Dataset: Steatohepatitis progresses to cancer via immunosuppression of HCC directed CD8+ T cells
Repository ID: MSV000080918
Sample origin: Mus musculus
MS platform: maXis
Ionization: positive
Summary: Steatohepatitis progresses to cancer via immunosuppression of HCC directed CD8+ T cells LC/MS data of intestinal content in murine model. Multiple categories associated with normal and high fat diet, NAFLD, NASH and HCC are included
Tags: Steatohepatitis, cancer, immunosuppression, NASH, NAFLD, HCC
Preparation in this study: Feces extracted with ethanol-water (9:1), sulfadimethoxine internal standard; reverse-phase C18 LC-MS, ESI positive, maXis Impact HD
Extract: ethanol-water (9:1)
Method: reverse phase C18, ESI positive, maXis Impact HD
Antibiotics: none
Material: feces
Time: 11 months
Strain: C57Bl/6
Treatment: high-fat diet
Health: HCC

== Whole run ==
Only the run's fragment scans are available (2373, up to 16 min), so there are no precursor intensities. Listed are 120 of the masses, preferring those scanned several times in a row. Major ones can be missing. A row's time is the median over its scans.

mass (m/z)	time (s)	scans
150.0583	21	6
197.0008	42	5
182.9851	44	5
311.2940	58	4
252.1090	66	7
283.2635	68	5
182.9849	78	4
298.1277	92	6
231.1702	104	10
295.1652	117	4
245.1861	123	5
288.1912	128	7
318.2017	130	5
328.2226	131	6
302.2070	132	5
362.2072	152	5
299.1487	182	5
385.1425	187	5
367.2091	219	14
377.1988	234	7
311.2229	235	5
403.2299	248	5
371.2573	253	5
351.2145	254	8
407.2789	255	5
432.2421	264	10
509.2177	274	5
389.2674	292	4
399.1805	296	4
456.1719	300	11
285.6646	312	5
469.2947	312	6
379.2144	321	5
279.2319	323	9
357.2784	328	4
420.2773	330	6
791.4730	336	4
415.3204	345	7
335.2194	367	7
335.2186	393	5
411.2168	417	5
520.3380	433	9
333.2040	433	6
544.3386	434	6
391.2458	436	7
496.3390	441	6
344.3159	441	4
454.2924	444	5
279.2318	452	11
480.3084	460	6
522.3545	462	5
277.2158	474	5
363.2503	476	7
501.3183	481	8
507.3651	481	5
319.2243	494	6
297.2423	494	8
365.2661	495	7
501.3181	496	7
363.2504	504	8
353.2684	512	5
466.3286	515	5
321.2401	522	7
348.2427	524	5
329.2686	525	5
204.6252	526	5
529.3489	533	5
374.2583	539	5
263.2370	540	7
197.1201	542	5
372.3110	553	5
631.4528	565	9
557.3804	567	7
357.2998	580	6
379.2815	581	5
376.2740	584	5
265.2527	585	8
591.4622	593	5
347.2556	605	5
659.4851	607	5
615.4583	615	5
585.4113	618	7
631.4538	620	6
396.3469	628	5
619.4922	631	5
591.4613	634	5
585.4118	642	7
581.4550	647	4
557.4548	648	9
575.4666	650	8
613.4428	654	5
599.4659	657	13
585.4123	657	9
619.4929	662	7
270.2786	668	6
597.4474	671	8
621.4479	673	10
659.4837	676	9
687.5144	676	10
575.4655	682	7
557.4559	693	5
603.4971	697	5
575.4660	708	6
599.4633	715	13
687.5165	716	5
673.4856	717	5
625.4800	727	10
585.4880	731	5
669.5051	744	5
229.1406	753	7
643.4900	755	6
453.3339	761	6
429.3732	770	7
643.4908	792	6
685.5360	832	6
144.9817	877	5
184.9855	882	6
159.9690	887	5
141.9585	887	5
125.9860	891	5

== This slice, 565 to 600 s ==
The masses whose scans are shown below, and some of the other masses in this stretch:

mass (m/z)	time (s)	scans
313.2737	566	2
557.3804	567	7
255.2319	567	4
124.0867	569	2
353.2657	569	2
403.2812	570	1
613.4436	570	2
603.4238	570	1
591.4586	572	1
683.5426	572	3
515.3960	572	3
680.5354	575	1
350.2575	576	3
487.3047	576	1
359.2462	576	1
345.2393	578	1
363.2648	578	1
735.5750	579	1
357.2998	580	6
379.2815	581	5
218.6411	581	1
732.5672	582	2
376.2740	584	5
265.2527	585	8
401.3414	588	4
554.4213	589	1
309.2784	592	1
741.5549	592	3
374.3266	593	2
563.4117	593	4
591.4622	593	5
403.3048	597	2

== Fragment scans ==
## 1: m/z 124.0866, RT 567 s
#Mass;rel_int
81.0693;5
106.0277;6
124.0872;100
Best ion formula, uncertain: C6H10N3+. This scan alone may not settle the call.

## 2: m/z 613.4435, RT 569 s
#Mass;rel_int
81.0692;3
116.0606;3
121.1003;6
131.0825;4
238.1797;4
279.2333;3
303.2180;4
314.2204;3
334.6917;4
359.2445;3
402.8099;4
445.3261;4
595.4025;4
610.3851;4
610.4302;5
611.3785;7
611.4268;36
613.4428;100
Best ion formula, uncertain: C36H62NaO6+.

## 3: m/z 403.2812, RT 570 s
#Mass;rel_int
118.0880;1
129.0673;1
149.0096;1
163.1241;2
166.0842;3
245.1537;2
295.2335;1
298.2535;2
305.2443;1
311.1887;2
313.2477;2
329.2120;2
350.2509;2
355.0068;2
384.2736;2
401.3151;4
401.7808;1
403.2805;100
Ion formula C23H40NaO4+; adduct and structure open. Another ion of the same compound would help confirm this.

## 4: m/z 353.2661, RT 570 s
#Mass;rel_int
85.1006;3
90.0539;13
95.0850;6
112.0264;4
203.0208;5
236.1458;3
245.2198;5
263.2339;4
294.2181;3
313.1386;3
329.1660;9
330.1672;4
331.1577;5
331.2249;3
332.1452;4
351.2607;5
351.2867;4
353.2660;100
Ion formula C19H38NaO4+; adduct and structure open. Another ion of the same compound would help confirm this.

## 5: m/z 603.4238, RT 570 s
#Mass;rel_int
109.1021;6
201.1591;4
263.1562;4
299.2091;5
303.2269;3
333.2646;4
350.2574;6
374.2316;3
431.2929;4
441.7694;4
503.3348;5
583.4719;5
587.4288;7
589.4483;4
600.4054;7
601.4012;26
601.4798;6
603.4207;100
No formula scored well. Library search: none.

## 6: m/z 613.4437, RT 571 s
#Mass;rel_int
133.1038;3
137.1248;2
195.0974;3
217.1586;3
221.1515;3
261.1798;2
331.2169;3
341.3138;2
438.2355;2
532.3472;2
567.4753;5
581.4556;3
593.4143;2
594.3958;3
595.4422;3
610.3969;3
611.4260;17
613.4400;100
Best ion formula, uncertain: C36H62NaO6+.

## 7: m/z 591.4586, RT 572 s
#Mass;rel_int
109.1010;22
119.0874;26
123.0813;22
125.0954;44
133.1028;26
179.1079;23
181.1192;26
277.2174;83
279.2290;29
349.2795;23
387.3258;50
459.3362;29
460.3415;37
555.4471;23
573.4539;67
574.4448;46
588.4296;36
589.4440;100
By mass alone: 125.0954 C8H13O+, 109.1010 C8H13+. No formula scored well. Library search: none.

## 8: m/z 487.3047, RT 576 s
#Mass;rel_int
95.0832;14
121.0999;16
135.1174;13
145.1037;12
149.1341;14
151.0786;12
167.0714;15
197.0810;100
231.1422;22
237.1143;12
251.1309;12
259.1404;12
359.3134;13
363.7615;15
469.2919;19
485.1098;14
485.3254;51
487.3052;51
Ion formula C29H43O6+; adduct and structure open.

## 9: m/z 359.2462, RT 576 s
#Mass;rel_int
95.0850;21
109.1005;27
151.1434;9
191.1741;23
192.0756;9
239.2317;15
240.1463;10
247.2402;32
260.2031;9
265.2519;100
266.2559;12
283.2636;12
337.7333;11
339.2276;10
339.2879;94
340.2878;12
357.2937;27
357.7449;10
By mass alone: 95.0850 C7H11+. No formula scored well. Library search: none.

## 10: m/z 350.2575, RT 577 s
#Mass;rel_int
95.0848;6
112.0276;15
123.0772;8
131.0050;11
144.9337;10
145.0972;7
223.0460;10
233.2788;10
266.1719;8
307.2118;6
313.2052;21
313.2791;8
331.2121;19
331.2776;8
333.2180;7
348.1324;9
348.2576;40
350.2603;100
By mass alone: 145.0972 C6H13N2O2+. No formula scored well. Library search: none.

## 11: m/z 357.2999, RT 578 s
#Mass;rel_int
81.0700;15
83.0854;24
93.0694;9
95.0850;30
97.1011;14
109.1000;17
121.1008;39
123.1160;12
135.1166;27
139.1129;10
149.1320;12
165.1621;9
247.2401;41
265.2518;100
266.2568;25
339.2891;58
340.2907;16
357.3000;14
C21H40O4, seen as [M+H]+: MG 18:1.

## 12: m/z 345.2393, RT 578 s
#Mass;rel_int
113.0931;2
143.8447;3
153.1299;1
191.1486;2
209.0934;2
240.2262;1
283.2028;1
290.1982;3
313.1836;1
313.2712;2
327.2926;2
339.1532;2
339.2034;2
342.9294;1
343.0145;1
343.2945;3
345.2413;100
Ion formula C20H34NaO3+; adduct and structure open. Another ion of the same compound would help confirm this.

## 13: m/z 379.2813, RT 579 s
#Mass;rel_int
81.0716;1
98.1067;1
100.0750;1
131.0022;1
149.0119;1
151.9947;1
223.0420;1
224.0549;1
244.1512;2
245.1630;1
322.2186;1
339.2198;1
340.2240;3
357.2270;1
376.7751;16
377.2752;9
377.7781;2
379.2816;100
Elutes with scan 11, and the two masses fit one molecule, C21H40O4, as [M+H]+ there and [M+Na]+ here. So this ion is probably C21H40NaO4+.

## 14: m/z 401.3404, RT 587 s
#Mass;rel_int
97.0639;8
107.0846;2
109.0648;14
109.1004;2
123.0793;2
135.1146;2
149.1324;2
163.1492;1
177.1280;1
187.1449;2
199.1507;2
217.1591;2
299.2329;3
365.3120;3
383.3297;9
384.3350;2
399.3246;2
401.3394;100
Losses from the precursor: H2O to 383.3297. Best ion formula, uncertain: C27H45O2+. Class: Steroids and steroid derivatives.
Chance of each structure for C27H44O2 [M+H]+: 7-alpha-hydroxy-4-cholesten-3-one, CC(C)CCCC(C)C1CCC2C3C(O)CC4=CC(=O)CCC4(C)C3CCC12C 0.07 | alfacalcidol, C=C1C(=CC=C2CCCC3(C)C2CCC3C(C)CCCC(C)C)CC(O)CC1O 0.06 | CC(C)CC(O)CC(C)C1CCC2C3CCC4=CC(=O)CCC4(C)C3CCC12C 0.05 | CC(C)CCCC(C)C1(O)CCC2C3CCC4=CC(=O)CCC4(C)C3CCC21C 0.05 | CCC(CCC(C)(C)O)C1CCC2C3CCC4=CC(=O)CCC4(C)C3CCC12C 0.05 | not listed 0.72

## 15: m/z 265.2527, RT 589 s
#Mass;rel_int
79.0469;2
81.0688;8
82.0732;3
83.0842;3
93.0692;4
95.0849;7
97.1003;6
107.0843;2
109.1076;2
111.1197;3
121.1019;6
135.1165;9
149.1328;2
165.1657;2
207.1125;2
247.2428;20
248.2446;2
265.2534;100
Losses from the precursor: H2O to 247.2428. Ion formula C18H33O+; adduct and structure open. This scan alone may not settle the call.

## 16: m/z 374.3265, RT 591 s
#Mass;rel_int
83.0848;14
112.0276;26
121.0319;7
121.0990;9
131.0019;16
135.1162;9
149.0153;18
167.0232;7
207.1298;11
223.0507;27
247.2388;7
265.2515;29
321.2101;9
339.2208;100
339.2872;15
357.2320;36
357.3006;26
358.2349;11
Losses from the precursor: NH3 to 357.3006. Ion formula C21H44NO4+; adduct and structure open. Some main peaks are unassigned, so the spectrum may be mixed.

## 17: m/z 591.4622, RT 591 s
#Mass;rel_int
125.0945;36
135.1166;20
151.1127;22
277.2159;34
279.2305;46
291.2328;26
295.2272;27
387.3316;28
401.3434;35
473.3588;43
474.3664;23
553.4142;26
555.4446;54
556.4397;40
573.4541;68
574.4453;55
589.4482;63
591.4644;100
Best ion formula, uncertain: C36H63O6+.

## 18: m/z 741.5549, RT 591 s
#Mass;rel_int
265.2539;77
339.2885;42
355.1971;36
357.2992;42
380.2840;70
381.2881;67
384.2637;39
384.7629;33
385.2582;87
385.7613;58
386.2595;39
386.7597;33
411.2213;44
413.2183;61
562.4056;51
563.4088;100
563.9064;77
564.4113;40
No formula scored well. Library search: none.

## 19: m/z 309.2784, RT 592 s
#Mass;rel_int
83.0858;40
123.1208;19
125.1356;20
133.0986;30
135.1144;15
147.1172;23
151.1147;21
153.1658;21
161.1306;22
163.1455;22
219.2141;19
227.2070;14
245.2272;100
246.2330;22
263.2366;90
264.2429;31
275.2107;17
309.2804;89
Losses from the precursor: C2H6O to 263.2366. By mass alone: 83.0858 C6H11+. No formula scored well. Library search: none.

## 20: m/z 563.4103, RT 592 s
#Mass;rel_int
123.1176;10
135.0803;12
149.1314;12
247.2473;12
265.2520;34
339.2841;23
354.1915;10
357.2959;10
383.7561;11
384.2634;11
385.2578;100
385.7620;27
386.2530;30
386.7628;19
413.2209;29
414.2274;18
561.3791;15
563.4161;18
By mass alone: 135.0803 C9H11O+. No formula scored well. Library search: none.

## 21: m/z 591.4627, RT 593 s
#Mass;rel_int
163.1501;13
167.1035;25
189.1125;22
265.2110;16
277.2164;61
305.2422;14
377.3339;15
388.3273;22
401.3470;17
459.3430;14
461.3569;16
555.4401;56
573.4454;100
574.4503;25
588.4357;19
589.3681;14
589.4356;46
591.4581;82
Losses from the precursor: 2 H2O to 555.4401. Best ion formula, uncertain: C36H63O6+.

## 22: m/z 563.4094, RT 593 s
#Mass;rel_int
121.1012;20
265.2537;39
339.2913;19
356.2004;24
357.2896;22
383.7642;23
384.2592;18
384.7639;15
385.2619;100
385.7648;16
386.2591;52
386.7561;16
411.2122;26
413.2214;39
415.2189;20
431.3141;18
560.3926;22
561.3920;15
By mass alone: 121.1012 C9H13+. No formula scored well. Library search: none.

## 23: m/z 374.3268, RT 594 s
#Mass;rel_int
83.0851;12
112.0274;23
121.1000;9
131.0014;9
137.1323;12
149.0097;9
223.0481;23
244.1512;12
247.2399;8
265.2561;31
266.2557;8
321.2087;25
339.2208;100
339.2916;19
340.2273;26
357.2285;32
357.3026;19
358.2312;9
Ion formula C21H44NO4+; adduct and structure open. This scan alone may not settle the call. Some main peaks are unassigned, so the spectrum may be mixed.

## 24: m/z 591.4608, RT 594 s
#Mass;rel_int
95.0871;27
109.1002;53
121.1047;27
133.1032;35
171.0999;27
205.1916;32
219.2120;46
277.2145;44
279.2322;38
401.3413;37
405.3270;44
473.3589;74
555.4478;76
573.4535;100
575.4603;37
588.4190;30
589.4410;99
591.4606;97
Best ion formula, uncertain: C36H63O6+.

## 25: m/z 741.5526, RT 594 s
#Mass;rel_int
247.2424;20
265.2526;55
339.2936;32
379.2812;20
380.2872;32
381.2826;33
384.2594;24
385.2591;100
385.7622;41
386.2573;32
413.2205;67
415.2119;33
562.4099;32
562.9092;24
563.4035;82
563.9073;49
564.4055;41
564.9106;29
No formula scored well. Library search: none.

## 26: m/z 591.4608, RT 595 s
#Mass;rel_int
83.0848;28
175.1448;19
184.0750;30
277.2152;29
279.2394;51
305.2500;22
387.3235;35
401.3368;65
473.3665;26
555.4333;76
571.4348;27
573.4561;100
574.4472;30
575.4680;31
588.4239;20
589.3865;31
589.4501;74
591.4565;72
No formula scored well. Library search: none.

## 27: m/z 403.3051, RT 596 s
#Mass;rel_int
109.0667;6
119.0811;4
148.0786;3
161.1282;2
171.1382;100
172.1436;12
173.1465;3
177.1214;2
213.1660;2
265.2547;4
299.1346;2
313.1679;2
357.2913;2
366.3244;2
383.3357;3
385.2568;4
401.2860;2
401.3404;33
Likely formula C22H42O6 ([M+H]+, ion C22H43O6+). This scan alone may not settle the call.

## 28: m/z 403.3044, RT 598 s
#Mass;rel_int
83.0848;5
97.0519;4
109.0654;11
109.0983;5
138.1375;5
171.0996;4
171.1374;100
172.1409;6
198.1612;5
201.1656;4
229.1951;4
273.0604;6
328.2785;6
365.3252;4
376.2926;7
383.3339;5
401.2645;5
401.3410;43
Likely formula C22H42O6 ([M+H]+, ion C22H43O6+). This scan alone may not settle the call.

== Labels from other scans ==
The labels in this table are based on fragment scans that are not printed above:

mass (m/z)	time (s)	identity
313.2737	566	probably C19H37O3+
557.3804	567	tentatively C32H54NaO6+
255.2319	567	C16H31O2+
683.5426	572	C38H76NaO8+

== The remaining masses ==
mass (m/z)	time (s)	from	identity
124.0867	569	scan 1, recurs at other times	tentatively C6H10N3+ (perhaps background, or a peak's tail)
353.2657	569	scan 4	probably C19H38NaO4+
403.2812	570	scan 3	probably C23H40NaO4+
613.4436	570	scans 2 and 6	tentatively C36H62NaO6+
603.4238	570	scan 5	unassigned
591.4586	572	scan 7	unassigned
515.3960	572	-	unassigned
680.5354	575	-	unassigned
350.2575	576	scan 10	unassigned
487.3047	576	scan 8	probably C29H43O6+
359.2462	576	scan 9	unassigned
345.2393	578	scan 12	probably C20H34NaO3+
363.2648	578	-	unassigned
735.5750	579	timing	probably [2M+Na]+ of the molecule that gives 357.2998 (putatively MG 18:1)
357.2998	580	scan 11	putatively MG 18:1, C21H40O4 [M+H]+
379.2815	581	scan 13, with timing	probably [M+Na]+ of the molecule that gives 357.2998 (putatively MG 18:1)
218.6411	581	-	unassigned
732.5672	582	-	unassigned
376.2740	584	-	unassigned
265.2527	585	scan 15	probably C18H33O+
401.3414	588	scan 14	tentatively C27H45O2+
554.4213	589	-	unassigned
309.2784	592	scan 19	unassigned
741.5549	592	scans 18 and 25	unassigned
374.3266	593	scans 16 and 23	probably C21H44NO4+ (the spectrum may be mixed)
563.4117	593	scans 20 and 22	unassigned
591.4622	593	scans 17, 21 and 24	tentatively C36H63O6+
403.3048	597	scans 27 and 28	probably C22H42O6 [M+H]+

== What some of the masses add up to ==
- At 580 s, 3 masses probably come from one molecule, putatively MG 18:1 (C21H40O4): 357.2998 [M+H]+, 379.2815 [M+Na]+ and 735.5750 [2M+Na]+.